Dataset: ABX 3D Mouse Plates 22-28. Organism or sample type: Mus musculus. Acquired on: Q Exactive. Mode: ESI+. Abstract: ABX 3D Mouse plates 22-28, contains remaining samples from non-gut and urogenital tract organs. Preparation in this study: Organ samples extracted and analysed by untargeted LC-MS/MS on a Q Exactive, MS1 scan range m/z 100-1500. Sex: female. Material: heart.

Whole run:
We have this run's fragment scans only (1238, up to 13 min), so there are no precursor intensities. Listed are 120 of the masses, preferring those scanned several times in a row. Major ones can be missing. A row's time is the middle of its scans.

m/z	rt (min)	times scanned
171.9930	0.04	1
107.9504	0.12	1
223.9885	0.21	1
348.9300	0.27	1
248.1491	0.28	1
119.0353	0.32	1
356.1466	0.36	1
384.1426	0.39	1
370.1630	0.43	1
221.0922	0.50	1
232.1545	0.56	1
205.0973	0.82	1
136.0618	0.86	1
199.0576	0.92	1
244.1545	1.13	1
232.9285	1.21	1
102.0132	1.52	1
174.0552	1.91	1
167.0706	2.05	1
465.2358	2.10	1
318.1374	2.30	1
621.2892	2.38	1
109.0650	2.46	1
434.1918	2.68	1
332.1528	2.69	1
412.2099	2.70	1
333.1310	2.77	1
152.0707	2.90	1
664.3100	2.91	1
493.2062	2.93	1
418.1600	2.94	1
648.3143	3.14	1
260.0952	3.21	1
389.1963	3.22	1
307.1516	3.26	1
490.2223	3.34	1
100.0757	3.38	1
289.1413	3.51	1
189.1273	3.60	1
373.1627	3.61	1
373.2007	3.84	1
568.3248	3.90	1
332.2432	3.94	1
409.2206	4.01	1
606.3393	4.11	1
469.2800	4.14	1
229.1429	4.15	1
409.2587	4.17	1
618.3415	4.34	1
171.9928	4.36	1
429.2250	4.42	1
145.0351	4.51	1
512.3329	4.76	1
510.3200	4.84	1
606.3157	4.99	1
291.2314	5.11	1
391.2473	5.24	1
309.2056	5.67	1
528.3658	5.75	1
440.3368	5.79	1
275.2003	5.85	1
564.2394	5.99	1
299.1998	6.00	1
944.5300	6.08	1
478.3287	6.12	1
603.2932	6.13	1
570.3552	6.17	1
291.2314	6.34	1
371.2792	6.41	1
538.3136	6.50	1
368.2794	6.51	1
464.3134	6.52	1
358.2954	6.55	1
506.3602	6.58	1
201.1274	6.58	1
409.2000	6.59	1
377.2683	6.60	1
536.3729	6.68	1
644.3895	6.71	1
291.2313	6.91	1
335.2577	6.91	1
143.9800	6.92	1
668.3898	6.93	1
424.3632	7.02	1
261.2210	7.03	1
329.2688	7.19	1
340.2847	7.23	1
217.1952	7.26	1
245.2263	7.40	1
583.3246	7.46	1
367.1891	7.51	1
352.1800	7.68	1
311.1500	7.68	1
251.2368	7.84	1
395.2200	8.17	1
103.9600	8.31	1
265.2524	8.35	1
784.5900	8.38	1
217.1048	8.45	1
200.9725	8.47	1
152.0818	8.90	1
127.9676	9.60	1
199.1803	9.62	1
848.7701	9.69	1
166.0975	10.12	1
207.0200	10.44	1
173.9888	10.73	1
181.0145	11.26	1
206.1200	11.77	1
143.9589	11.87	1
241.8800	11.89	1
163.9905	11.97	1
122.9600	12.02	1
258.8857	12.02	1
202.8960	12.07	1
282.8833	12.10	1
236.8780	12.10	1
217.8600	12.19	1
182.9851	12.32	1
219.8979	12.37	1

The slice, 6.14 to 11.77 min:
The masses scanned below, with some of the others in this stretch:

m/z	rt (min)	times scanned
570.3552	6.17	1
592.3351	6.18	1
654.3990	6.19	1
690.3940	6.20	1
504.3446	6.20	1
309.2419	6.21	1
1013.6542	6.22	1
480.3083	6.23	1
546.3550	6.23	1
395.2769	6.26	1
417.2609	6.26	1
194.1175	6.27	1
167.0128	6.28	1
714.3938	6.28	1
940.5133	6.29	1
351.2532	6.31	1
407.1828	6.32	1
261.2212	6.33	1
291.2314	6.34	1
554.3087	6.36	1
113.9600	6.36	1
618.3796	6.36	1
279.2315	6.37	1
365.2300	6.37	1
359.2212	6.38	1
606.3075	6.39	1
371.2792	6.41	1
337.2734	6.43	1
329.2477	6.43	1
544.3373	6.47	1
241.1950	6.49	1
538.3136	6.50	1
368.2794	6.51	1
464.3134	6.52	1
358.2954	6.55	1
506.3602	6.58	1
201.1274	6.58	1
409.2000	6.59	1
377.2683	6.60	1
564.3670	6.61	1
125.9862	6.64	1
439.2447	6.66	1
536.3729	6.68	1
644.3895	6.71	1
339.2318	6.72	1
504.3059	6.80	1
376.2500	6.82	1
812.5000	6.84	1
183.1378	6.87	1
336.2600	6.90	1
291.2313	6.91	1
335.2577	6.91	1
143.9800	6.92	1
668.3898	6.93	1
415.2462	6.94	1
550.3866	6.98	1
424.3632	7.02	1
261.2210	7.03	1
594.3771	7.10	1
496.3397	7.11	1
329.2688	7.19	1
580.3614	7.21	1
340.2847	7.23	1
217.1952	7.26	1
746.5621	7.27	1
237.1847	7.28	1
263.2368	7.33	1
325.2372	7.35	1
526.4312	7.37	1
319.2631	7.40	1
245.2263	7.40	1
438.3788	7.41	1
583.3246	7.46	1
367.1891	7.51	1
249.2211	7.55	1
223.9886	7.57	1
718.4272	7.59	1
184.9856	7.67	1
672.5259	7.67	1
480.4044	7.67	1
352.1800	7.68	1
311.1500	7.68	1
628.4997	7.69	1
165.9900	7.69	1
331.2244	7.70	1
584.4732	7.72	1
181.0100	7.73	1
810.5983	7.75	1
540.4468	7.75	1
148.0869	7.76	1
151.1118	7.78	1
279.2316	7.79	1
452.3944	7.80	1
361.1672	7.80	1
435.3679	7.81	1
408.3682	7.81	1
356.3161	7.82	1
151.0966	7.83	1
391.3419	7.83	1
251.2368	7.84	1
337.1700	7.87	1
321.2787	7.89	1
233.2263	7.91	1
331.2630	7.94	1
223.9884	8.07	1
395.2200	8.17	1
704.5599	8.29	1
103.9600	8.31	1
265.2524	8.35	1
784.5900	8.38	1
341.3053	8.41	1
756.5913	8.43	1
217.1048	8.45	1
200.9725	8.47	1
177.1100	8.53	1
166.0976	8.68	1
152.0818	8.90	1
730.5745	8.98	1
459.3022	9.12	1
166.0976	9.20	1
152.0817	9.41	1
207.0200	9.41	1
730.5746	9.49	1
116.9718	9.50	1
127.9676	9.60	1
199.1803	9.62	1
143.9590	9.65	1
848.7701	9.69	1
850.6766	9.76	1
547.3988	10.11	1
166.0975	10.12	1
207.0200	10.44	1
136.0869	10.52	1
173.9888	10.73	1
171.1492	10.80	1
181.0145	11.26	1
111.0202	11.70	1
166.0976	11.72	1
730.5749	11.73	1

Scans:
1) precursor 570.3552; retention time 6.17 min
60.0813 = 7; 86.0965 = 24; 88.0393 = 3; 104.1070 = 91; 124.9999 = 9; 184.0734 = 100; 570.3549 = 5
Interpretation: Fragments are those of a lysophosphatidylcholine. Mass fits LPC 22:5, C30H52NO7P, as [M+H]+.
Annotated peaks:
  570.3549 C30H53NO7P+ (precursor)
  184.0734 C5H15NO4P+
  124.9999 C2H6O4P+
  104.1070 C5H14NO+
  86.0965 C5H12N+
  60.0813 C3H10N+

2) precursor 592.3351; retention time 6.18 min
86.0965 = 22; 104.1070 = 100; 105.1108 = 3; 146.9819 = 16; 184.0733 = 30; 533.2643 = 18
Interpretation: Comes out with scan 1, and the two masses fit one molecule, C30H52NO7P, as [M+H]+ there and [M+Na]+ here. A weak lead: LPC 22:5, C30H52NO7P, [M+Na]+. (p = 0.56).
Annotated peaks:
  533.2643 C27H43NaO7P+ (C3H9N lost)
  146.9819 C2H5NaO4P+
  104.1070 C5H14NO+
  86.0965 C5H12N+

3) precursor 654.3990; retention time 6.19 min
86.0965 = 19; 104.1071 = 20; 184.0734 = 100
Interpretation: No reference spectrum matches. No confident formula. By mass alone: 104.1071 C5H14NO+, 86.0965 C5H12N+. Often a marker: 104.1071 (choline); isomers are possible.

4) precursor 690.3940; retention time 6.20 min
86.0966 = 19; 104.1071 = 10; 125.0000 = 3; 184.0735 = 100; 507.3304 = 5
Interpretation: Ion formula C32H62NNaO11P+; adduct and structure open. A better scan would help confirm this. (p = 0.94).
Annotated peaks:
  104.1071 C5H14NO+
  86.0966 C5H12N+

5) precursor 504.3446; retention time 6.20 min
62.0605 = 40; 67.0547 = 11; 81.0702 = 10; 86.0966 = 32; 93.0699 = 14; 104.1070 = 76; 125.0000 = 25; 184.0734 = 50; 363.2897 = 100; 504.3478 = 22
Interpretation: Likely formula C26H50NO6P ([M+H]+, ion C26H51NO6P+). (p = 0.84). Likely class: Glycerophospholipids.
Annotated peaks:
  504.3478 C26H51NO6P+ (precursor)
  363.2897 C23H39O3+
  184.0734 C5H15NO4P+
  125.0000 C2H6O4P+
  104.1070 C5H14NO+
  93.0699 C7H9+
  86.0966 C5H12N+
  81.0702 C6H9+
  67.0547 C5H7+
  62.0605 C2H8NO+

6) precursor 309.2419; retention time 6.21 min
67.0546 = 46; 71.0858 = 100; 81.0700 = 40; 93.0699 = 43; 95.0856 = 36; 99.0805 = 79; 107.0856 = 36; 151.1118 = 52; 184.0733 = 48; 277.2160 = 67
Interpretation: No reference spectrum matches. No confident formula. Precursor loses CH4O to 277.2160. By mass alone: 151.1118 C10H15O+, 107.0856 C8H11+, 99.0805 C6H11O+, 95.0856 C7H11+, 93.0699 C7H9+, 81.0700 C6H9+, 71.0858 C5H11+, 67.0546 C5H7+.

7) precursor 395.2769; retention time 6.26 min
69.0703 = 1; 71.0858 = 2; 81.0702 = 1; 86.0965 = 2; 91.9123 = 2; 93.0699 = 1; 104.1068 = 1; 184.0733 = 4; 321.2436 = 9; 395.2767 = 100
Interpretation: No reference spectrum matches. No confident formula. By mass alone: 104.1068 C5H14NO+, 93.0699 C7H9+, 86.0965 C5H12N+, 81.0702 C6H9+, 71.0858 C5H11+, 69.0703 C5H9+.

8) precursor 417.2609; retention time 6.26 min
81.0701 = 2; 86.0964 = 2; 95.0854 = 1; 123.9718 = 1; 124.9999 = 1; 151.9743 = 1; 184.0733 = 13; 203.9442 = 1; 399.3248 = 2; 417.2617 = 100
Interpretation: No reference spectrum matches. No confident formula. By mass alone: 95.0854 C7H11+, 86.0964 C5H12N+, 81.0701 C6H9+.

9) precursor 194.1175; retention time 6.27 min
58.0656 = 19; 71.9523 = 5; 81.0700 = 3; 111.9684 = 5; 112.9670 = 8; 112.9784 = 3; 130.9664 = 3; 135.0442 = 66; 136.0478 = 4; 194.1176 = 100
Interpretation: Tentatively (4-carboxyphenyl)methyl-trimethylazanium, C[N+](C)(C)Cc1ccc(C(=O)O)cc1 (C11H16NO2, [M]+). (p = 0.51).
Structure candidates for C11H16NO2 [M]+, most likely first:
  (4-carboxyphenyl)methyl-trimethylazanium, C[N+](C)(C)Cc1ccc(C(=O)O)cc1 (0.51)
  not listed (0.49)
Annotated peaks:
  194.1176 C11H16NO2+ (precursor)
  135.0442 C8H7O2+ (C3H9N lost)
  81.0700 C6H9+ (C5H7NO2 lost)
  58.0656 C3H8N+ (C8H8O2 lost)

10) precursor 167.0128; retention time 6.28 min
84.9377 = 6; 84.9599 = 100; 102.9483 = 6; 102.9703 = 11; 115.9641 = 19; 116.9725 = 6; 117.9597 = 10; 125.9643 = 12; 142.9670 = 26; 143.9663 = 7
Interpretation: Likely inorganic or metal-containing ion. (p = 0.80)

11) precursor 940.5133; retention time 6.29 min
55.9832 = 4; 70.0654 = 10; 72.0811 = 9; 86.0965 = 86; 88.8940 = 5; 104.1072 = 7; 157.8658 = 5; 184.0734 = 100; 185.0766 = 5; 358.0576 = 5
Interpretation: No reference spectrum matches. No confident formula. By mass alone: 104.1072 C5H14NO+, 86.0965 C5H12N+, 72.0811 C4H10N+, 70.0654 C4H8N+.

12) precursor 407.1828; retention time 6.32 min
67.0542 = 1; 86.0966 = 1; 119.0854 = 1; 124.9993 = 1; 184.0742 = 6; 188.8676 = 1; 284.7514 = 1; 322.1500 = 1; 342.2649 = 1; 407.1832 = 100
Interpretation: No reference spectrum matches. No confident formula. By mass alone: 119.0854 C9H11+, 86.0966 C5H12N+, 67.0542 C5H7+.

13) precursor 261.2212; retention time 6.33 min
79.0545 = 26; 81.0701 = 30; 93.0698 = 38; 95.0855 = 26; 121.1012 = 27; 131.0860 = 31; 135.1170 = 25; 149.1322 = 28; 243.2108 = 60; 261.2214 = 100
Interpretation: A weak lead: FA 18:3, C18H30O2, [M+H-H2O]+. (p = 0.54).
Annotated peaks:
  261.2214 C18H29O+ (precursor)
  243.2108 C18H27+ (H2O lost)
  149.1322 C11H17+ (C7H12O lost)
  135.1170 C10H15+ (C8H14O lost)
  131.0860 C10H11+ (C8H18O lost)
  121.1012 C9H13+ (C9H16O lost)
  95.0855 C7H11+ (C11H18O lost)
  93.0698 C7H9+ (C11H20O lost)
  81.0701 C6H9+ (C12H20O lost)
  79.0545 C6H7+ (C12H22O lost)

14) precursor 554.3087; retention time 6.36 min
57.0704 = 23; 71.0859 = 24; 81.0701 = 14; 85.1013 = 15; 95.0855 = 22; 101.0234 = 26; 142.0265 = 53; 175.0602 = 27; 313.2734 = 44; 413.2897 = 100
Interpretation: Probably PE 20:1;O2, C25H48NO10P, as [M+H]+. (p = 0.83).
Annotated peaks:
  413.2897 C23H41O6+ (C2H8NO4P lost)
  313.2734 C19H37O3+
  175.0602 C7H11O5+
  142.0265 C2H9NO4P+
  101.0234 C4H5O3+
  95.0855 C7H11+
  85.1013 C6H13+
  81.0701 C6H9+
  71.0859 C5H11+
  57.0704 C4H9+

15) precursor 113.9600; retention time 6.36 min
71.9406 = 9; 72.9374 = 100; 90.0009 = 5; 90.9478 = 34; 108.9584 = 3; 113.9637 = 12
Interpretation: Likely inorganic or metal-containing ion. (p = 0.80)

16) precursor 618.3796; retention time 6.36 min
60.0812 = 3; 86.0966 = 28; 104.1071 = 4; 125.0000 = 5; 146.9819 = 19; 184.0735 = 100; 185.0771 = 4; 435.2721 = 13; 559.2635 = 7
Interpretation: Best ion formula, uncertain: C31H57NO9P+. (p = 0.62).
Annotated peaks:
  184.0735 C5H15NO4P+
  125.0000 C2H6O4P+
  104.1071 C5H14NO+
  86.0966 C5H12N+

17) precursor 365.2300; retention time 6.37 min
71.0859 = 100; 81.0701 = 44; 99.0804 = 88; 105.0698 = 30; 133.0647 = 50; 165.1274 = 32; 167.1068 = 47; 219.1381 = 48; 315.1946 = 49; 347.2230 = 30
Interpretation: Best ion formula, uncertain: C19H34NaO5+. A better scan would help confirm this. (p = 0.72).
Annotated peaks:
  167.1068 C10H15O2+ (C9H19NaO3 lost)
  165.1274 C11H17O+
  133.0647 C9H9O+
  105.0698 C8H9+
  99.0804 C6H11O+
  81.0701 C6H9+
  71.0859 C5H11+

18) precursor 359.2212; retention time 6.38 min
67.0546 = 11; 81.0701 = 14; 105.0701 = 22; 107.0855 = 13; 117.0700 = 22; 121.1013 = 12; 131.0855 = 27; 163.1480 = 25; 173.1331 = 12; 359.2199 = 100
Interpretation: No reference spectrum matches. No confident formula. By mass alone: 173.1331 C13H17+, 163.1480 C12H19+, 131.0855 C10H11+, 121.1013 C9H13+, 117.0700 C9H9+, 107.0855 C8H11+, 105.0701 C8H9+, 81.0701 C6H9+, 67.0546 C5H7+.

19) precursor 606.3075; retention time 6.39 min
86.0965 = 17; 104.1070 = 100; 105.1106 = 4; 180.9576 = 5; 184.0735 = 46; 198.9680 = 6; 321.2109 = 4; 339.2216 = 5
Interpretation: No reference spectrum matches. No confident formula. By mass alone: 104.1070 C5H14NO+, 86.0965 C5H12N+. Often a marker: 104.1070 (choline); isomers are possible.

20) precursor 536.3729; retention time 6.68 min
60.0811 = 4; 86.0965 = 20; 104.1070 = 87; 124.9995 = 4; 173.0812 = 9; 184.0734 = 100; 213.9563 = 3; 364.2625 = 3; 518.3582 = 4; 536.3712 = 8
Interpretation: Level 3: LPC 19:1 | C27H54NO7P | [M+H]+. Double-bond position and branching are not determined.
Annotated peaks:
  536.3712 C27H55NO7P+ (precursor)
  184.0734 C5H15NO4P+
  173.0812 C8H13O4+
  104.1070 C5H14NO+
  86.0965 C5H12N+
  60.0811 C3H10N+

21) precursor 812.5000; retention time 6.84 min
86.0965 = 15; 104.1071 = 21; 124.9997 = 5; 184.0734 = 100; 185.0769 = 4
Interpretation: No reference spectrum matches. No confident formula. By mass alone: 104.1071 C5H14NO+, 86.0965 C5H12N+. Often a marker: 104.1071 (choline); isomers are possible.

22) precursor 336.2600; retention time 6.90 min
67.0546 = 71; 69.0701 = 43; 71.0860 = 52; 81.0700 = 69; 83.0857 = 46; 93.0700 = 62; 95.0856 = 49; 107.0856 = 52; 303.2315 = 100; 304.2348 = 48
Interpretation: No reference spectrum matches. No confident formula. By mass alone: 107.0856 C8H11+, 95.0856 C7H11+, 93.0700 C7H9+, 83.0857 C6H11+, 81.0700 C6H9+, 71.0860 C5H11+, 69.0701 C5H9+, 67.0546 C5H7+.

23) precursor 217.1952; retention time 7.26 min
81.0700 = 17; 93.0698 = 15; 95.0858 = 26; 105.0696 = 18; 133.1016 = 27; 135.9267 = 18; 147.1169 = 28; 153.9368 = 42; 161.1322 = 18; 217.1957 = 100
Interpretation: Ion formula C16H25+; adduct and structure open. (p = 1.00).
Annotated peaks:
  217.1957 C16H25+ (precursor)
  161.1322 C12H17+ (C4H8 lost)
  147.1169 C11H15+ (C5H10 lost)
  133.1016 C10H13+ (C6H12 lost)
  105.0696 C8H9+ (C8H16 lost)
  95.0858 C7H11+ (C9H14 lost)
  93.0698 C7H9+ (C9H16 lost)
  81.0700 C6H9+ (C10H16 lost)

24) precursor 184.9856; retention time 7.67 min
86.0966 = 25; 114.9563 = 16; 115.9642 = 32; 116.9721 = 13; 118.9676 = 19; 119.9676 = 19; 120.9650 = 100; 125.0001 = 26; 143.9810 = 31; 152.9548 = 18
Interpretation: Likely inorganic or metal-containing ion. (p = 0.80)

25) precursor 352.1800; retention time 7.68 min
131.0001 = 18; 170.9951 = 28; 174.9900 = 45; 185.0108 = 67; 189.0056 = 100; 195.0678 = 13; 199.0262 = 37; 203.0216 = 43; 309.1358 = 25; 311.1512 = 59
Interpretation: Likely metal adduct ion. (p = 0.76)

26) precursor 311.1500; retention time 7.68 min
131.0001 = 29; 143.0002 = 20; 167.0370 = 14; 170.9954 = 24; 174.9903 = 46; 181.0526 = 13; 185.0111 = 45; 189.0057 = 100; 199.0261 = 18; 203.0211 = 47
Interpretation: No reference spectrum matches. No confident formula.

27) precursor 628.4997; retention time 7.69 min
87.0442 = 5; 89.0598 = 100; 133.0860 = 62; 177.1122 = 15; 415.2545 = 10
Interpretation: [M+NH4]+ of C32H66O10; a weak lead is CCCCCCCCCCCCCCOCCOCCOCCOCCOCCOCCOCCOCCOCCO or something close to it. (p = 0.66). Likely class: Organooxygen compounds.
Annotated peaks:
  415.2545 C18H39O10+
  177.1122 C8H17O4+
  133.0860 C6H13O3+
  89.0598 C4H9O2+
  87.0442 C4H7O2+

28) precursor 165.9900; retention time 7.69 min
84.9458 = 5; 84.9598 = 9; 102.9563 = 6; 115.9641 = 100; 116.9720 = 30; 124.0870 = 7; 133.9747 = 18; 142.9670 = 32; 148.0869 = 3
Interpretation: Likely inorganic or metal-containing ion. (p = 0.80)

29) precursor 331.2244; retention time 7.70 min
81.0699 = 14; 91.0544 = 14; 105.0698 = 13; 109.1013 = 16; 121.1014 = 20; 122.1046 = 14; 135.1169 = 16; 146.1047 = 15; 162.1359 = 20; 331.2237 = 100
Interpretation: Best ion formula, uncertain: C19H32NaO3+. This ion alone may not settle the call. (p = 0.85).
Annotated peaks:
  331.2237 C19H32NaO3+ (precursor)
  135.1169 C10H15+ (C9H17NaO3 lost)
  121.1014 C9H13+
  109.1013 C8H13+
  105.0698 C8H9+
  91.0544 C7H7+
  81.0699 C6H9+

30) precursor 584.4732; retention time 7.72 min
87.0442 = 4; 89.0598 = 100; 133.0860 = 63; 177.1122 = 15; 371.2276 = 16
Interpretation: [M+NH4]+ of C30H62O9; a weak lead is CCCCCCCCCCCCCCOCCOCCOCCOCCOCCOCCOCCOCCO or something close to it. (p = 0.60).
Annotated peaks:
  371.2276 C16H35O9+
  177.1122 C8H17O4+
  133.0860 C6H13O3+
  89.0598 C4H9O2+
  87.0442 C4H7O2+

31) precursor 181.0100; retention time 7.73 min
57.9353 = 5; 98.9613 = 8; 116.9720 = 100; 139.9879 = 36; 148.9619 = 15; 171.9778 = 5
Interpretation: Likely inorganic or metal-containing ion. (p = 0.80)

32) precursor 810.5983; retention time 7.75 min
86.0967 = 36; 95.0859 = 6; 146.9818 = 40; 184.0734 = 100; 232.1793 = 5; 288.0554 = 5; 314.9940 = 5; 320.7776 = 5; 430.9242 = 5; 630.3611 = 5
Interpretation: Likely formula C46H84NO8P ([M+H]+, ion C46H85NO8P+). A better scan would help confirm this. (p = 0.85).
Annotated peaks:
  184.0734 C5H15NO4P+
  95.0859 C7H11+
  86.0967 C5H12N+

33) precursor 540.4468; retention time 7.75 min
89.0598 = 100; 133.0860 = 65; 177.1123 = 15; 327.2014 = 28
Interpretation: [M+NH4]+ of C28H58O8; a weak lead is CCCCCCCCCCCCCCOCCOCCOCCOCCOCCOCCOCCO or something close to it. (p = 0.61). Likely class: Organooxygen compounds.
Annotated peaks:
  327.2014 C14H31O8+

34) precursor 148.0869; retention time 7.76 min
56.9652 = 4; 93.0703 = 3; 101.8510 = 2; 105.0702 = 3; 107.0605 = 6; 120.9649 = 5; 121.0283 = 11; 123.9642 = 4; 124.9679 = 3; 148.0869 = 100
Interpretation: Ion formula C8H10N3+; adduct and structure open. A better scan would help confirm this.

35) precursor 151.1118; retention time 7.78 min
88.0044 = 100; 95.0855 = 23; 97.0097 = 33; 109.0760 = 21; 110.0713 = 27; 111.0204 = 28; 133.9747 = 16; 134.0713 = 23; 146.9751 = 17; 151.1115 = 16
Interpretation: Best ion formula, uncertain: C10H15O+.

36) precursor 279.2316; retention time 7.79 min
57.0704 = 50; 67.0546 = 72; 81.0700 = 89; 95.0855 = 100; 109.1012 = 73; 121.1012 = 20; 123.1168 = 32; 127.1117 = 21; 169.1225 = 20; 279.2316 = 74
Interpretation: Ion formula C18H31O2+; adduct and structure open. (p = 1.00). Likely class: Fatty Acyls.
Annotated peaks:
  279.2316 C18H31O2+ (precursor)
  169.1225 C10H17O2+ (C8H14 lost)
  127.1117 C8H15O+ (C10H16O lost)
  123.1168 C9H15+ (C9H16O2 lost)
  121.1012 C9H13+ (C9H18O2 lost)
  109.1012 C8H13+ (C10H18O2 lost)
  95.0855 C7H11+ (C11H20O2 lost)
  81.0700 C6H9+ (C12H22O2 lost)
  67.0546 C5H7+
  57.0704 C4H9+

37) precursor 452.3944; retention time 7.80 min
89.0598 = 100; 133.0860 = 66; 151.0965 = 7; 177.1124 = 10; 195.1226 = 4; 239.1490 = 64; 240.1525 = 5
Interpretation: [M+NH4]+ of C24H50O6; probably CCCCCCCCCCCCCCOCCOCCOCCOCCOCCO or a near isomer. (p = 0.75). Likely class: Organooxygen compounds.
Annotated peaks:
  239.1490 C10H23O6+
  195.1226 C8H19O5+
  151.0965 C6H15O4+

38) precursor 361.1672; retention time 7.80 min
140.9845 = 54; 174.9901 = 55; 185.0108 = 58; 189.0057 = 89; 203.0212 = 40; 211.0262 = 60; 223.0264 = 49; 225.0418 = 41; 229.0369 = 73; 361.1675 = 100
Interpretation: Likely metal adduct ion. (p = 0.87)

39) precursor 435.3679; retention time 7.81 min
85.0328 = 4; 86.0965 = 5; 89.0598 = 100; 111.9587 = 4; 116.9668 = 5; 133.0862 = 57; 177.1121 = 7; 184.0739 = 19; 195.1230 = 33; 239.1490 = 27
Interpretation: Elutes with scan 37, and together they fit one molecule, C24H50O6, as [M+NH4]+ there and [M+H]+ here. [M+H]+ of C24H50O6; a weak lead is CCCCCCCCCCCCCCOCCOCCOCCOCCOCCO or something close to it. (p = 0.51).
Annotated peaks:
  239.1490 C10H23O6+ (C14H28 lost)
  195.1230 C8H19O5+

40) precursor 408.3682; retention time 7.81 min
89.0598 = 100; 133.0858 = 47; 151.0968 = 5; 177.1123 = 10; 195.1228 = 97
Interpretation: [M+NH4]+ of C22H46O5; a weak lead is 2-[2-[2-(2-tetradecoxyethoxy)ethoxy]ethoxy]ethanol, CCCCCCCCCCCCCCOCCOCCOCCOCCO or something close to it. (p = 0.64). Likely class: Organooxygen compounds.
Annotated peaks:
  195.1228 C8H19O5+
  151.0968 C6H15O4+

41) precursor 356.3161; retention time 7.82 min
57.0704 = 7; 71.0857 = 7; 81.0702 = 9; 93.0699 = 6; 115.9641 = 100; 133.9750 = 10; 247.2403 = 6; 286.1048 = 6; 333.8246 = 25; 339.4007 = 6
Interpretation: Ion formula C21H42NO3+; adduct and structure open. A better scan would help confirm this. Much of the strong signal is not assigned to this ion.

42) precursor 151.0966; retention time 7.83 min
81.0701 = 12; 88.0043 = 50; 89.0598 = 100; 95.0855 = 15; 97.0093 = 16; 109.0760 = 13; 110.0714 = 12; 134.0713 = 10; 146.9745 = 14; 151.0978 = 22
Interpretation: [M+H]+ of C6H14O4, probably Triethylene glycol, OCCOCCOCCO.

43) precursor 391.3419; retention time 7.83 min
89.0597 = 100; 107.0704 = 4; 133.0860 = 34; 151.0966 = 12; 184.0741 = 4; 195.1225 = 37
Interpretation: Appears at about the same time as scan 40, and the two masses fit one molecule, C22H46O5, as [M+NH4]+ there and [M+H]+ here. [M+H]+ of C22H46O5; probably 2-[2-[2-(2-tetradecoxyethoxy)ethoxy]ethoxy]ethanol, CCCCCCCCCCCCCCOCCOCCOCCOCCO or a near isomer. (p = 0.72). Likely class: Organooxygen compounds.
Annotated peaks:
  195.1225 C8H19O5+ (C14H28 lost)
  151.0966 C6H15O4+

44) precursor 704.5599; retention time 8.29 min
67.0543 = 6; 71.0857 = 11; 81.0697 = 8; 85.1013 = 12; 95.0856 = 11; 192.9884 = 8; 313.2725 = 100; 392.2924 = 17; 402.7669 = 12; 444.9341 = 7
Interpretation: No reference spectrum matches. No confident formula. By mass alone: 95.0856 C7H11+, 85.1013 C6H13+, 81.0697 C6H9+, 71.0857 C5H11+, 67.0543 C5H7+.

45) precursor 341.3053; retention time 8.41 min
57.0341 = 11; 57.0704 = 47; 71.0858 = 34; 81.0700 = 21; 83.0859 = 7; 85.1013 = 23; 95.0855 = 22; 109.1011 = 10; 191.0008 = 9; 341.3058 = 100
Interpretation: Ion formula C21H41O3+; adduct and structure open. (p = 1.00).
Annotated peaks:
  341.3058 C21H41O3+ (precursor)
  109.1011 C8H13+
  95.0855 C7H11+
  85.1013 C6H13+
  83.0859 C6H11+
  81.0700 C6H9+
  71.0858 C5H11+
  57.0704 C4H9+
  57.0341 C3H5O+

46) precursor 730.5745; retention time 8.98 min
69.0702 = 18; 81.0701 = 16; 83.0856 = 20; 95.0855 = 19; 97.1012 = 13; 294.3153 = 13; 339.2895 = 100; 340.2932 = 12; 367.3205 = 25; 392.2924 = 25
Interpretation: Ion formula C41H81NO7P+; adduct and structure open. (p = 1.00). Likely class: Glycerophospholipids.
Annotated peaks:
  392.2924 C20H43NO4P+
  367.3205 C23H43O3+
  339.2895 C21H39O3+
  294.3153 C20H40N+
  97.1012 C7H13+
  95.0855 C7H11+
  83.0856 C6H11+
  81.0701 C6H9+
  69.0702 C5H9+

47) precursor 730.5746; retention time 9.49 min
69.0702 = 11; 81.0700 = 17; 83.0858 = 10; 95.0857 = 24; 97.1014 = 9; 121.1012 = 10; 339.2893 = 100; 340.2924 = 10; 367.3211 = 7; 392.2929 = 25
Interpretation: Ion formula C41H81NO7P+; adduct and structure open. (p = 1.00).
Annotated peaks:
  392.2929 C20H43NO4P+
  367.3211 C23H43O3+
  339.2893 C21H39O3+
  121.1012 C9H13+
  97.1014 C7H13+
  95.0857 C7H11+
  83.0858 C6H11+
  81.0700 C6H9+
  69.0702 C5H9+

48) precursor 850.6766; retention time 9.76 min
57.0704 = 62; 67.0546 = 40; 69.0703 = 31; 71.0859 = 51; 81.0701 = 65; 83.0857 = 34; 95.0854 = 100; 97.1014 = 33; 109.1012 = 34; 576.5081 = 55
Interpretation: Probably HexCer 42:1;O3, C48H93NO9, as [M+Na]+. A better scan would help confirm this. (p = 0.80).
Annotated peaks:
  109.1012 C8H13+
  97.1014 C7H13+
  95.0854 C7H11+
  83.0857 C6H11+
  81.0701 C6H9+
  71.0859 C5H11+
  69.0703 C5H9+
  67.0546 C5H7+
  57.0704 C4H9+

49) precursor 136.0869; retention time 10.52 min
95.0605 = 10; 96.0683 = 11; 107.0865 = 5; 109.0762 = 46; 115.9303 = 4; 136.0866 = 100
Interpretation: Ion formula C7H10N3+; adduct and structure open. (p = 1.00).
Annotated peaks:
  136.0866 C7H10N3+ (precursor)
  109.0762 C6H9N2+ (HCN lost)
  95.0605 C5H7N2+ (C2H3N lost)

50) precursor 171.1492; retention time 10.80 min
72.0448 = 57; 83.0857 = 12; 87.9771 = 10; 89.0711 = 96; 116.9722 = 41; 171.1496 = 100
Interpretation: Likely formula C9H18N2O ([M+H]+, ion C9H19N2O+). (p = 0.96).
Structure candidates for C9H18N2O [M+H]+, most likely first:
  3-Cyclohexyl-1,1-dimethylurea, CN(C)C(=O)NC1CCCCC1 (0.24)
  not listed (0.76)
Annotated peaks:
  171.1496 C9H19N2O+ (precursor)
  89.0711 C3H9N2O+ (C6H10 lost)
  83.0857 C6H11+ (C3H8N2O lost)
  72.0448 C3H6NO+ (C6H13N lost)

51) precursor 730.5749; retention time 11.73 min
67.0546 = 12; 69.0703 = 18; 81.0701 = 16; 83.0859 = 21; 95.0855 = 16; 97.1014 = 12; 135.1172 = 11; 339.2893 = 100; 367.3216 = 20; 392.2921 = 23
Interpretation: Ion formula C41H81NO7P+; adduct and structure open. (p = 1.00). Likely class: Glycerophospholipids.
Annotated peaks:
  392.2921 C20H43NO4P+
  367.3216 C23H43O3+
  339.2893 C21H39O3+
  135.1172 C10H15+
  97.1014 C7H13+
  95.0855 C7H11+
  83.0859 C6H11+
  81.0701 C6H9+
  69.0703 C5H9+
  67.0546 C5H7+

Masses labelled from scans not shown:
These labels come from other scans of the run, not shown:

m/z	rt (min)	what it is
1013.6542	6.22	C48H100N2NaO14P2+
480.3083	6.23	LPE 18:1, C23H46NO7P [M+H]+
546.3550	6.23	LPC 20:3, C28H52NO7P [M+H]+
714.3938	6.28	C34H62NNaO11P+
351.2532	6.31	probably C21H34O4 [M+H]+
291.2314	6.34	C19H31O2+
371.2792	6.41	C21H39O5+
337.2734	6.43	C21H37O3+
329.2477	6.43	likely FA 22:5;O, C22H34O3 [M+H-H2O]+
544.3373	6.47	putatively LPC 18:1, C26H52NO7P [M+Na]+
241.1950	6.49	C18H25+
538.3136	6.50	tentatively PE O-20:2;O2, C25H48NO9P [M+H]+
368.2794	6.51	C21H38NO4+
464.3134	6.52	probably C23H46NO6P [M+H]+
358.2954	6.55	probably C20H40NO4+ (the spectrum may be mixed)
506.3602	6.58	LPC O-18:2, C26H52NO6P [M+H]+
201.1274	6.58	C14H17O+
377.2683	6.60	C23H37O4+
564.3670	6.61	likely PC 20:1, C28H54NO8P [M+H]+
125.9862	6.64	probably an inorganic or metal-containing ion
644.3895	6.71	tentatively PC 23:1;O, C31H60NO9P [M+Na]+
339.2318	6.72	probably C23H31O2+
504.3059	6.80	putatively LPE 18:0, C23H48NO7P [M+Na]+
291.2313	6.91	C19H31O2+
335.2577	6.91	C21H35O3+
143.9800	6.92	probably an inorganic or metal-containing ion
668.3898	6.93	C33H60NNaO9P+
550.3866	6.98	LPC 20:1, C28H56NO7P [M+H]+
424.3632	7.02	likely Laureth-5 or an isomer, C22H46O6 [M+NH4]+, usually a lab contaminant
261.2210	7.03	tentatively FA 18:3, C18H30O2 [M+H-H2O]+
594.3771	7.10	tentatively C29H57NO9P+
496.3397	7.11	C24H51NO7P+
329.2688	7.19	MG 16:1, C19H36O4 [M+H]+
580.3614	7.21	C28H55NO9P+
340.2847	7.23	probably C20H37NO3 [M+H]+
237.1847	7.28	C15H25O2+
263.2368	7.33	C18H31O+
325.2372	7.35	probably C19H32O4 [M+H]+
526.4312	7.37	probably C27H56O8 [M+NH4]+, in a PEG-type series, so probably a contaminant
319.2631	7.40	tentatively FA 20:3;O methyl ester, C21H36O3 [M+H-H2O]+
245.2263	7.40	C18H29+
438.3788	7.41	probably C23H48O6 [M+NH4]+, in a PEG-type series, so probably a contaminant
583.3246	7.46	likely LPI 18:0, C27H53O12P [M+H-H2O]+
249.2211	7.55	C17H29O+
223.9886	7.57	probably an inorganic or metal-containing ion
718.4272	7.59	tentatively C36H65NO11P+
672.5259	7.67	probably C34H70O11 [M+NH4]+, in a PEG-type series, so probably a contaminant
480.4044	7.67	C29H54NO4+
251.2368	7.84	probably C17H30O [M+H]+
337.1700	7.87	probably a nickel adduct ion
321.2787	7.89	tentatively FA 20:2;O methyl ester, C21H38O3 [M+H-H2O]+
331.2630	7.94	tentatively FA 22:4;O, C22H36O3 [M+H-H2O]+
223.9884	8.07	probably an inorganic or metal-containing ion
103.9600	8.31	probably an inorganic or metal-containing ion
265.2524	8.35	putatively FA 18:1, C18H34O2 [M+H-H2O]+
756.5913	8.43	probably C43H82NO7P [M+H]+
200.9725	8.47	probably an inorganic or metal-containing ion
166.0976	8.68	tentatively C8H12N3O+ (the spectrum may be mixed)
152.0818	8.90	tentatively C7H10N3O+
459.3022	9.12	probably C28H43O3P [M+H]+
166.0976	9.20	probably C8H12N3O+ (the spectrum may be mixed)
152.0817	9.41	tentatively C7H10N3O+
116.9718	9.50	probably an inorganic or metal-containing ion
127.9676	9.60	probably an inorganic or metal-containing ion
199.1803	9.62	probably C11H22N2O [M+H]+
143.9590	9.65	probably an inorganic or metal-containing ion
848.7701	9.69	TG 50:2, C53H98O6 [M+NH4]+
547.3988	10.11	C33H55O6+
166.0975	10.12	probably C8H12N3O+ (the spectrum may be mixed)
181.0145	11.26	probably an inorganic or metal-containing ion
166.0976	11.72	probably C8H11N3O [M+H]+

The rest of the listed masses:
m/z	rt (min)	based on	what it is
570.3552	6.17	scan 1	LPC 22:5, C30H52NO7P [M+H]+
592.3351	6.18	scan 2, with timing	probably [M+Na]+ of the molecule that gives 570.3552 (LPC 22:5)
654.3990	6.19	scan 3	not assigned
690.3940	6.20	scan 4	probably C32H62NNaO11P+
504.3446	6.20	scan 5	probably C26H50NO6P [M+H]+
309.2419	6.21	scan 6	not assigned
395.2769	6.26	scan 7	not assigned
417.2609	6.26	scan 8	not assigned
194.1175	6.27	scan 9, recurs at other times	tentatively (4-carboxyphenyl)methyl-trimethylazanium, C11H16NO2 [M]+, usually a lab contaminant (perhaps background, or a peak's tail)
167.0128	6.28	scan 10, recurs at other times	probably an inorganic or metal-containing ion (perhaps background, or a peak's tail)
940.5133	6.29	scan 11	not assigned
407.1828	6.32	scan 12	not assigned
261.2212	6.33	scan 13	tentatively FA 18:3, C18H30O2 [M+H-H2O]+
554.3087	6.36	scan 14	likely PE 20:1;O2, C25H48NO10P [M+H]+
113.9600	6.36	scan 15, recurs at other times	probably an inorganic or metal-containing ion (perhaps background, or a peak's tail)
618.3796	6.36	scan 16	tentatively C31H57NO9P+
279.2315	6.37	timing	probably [M+H]+ of the molecule that gives 261.2212 (tentatively FA 18:3)
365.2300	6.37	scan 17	tentatively C19H34NaO5+
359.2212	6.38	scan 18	not assigned
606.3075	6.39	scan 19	not assigned
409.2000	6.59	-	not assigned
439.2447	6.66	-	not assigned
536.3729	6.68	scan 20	LPC 19:1, C27H54NO7P [M+H]+
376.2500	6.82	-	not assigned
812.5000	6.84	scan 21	not assigned
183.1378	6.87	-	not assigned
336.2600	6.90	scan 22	not assigned
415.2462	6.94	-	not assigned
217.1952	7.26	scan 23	C16H25+
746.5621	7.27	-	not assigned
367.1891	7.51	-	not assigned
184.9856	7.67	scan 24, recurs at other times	probably an inorganic or metal-containing ion (perhaps background, or a peak's tail)
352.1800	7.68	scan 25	probably a metal adduct ion
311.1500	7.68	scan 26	not assigned
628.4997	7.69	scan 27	tentatively CCCCCCCCCCCCCCOCCOCCOCCOCCOCCOCCOCCOCCOCCO or an isomer, C32H66O10 [M+NH4]+, usually a lab contaminant
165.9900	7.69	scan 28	probably an inorganic or metal-containing ion
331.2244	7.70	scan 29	tentatively C19H32NaO3+
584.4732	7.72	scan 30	tentatively CCCCCCCCCCCCCCOCCOCCOCCOCCOCCOCCOCCOCCO or an isomer, C30H62O9 [M+NH4]+, usually a lab contaminant
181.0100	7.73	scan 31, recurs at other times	probably an inorganic or metal-containing ion (perhaps background, or a peak's tail)
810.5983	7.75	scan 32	probably C46H84NO8P [M+H]+
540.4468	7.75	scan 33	tentatively CCCCCCCCCCCCCCOCCOCCOCCOCCOCCOCCOCCO or an isomer, C28H58O8 [M+NH4]+, usually a lab contaminant
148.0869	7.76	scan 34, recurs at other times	probably C8H10N3+ (perhaps background, or a peak's tail)
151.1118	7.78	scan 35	tentatively C10H15O+
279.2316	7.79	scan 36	C18H31O2+
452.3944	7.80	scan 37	likely CCCCCCCCCCCCCCOCCOCCOCCOCCOCCO or an isomer, C24H50O6 [M+NH4]+, usually a lab contaminant
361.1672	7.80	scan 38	probably a metal adduct ion
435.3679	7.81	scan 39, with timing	probably [M+H]+ of the molecule that gives 452.3944 (likely CCCCCCCCCCCCCCOCCOCCOCCOCCOCCO or an isomer), usually a lab contaminant
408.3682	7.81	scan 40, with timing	probably [M+NH4]+ of the molecule that gives 391.3419 (C22H46O5), usually a lab contaminant
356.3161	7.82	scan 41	probably C21H42NO3+ (the spectrum may be mixed)
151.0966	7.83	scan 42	likely Triethylene glycol, C6H14O4 [M+H]+, usually a lab contaminant
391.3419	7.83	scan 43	likely 2-[2-[2-(2-tetradecoxyethoxy)ethoxy]ethoxy]ethanol or an isomer, C22H46O5 [M+H]+, usually a lab contaminant
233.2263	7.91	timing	probably [M+H-H2O]+ of the molecule that gives 251.2368 (C17H30O)
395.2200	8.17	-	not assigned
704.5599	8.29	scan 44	not assigned
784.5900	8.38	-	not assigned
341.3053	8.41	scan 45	C21H41O3+
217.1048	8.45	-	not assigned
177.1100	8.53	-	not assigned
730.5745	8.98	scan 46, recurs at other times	C41H81NO7P+ (perhaps background, or a peak's tail)
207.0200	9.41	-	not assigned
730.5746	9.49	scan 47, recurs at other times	C41H81NO7P+ (perhaps background, or a peak's tail)
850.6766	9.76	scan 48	likely HexCer 42:1;O3, C48H93NO9 [M+Na]+
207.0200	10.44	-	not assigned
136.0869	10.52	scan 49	C7H10N3+
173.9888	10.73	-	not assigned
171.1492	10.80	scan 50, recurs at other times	probably C9H18N2O [M+H]+ (perhaps background, or a peak's tail)
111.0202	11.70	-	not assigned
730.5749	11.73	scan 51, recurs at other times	C41H81NO7P+ (perhaps background, or a peak's tail)

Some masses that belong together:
- At 6.17 min, 2 masses probably come from one molecule, LPC 22:5 (C30H52NO7P): 570.3552 [M+H]+ and 592.3351 [M+Na]+.
- At 6.33 min, 2 masses probably come from one molecule, tentatively FA 18:3 (C18H30O2): 261.2212 [M+H-H2O]+ and 279.2315 [M+H]+.
- At 7.80 min, 2 masses probably come from one molecule, likely CCCCCCCCCCCCCCOCCOCCOCCOCCOCCO or an isomer (C24H50O6), usually a lab contaminant: 452.3944 [M+NH4]+ and 435.3679 [M+H]+.
- At 7.83 min, 2 masses probably come from one molecule, likely 2-[2-[2-(2-tetradecoxyethoxy)ethoxy]ethoxy]ethanol or an isomer (C22H46O5), usually a lab contaminant: 391.3419 [M+H]+ and 408.3682 [M+NH4]+.
- At 7.84 min, 2 masses probably come from one molecule, C17H30O: 251.2368 [M+H]+ and 233.2263 [M+H-H2O]+.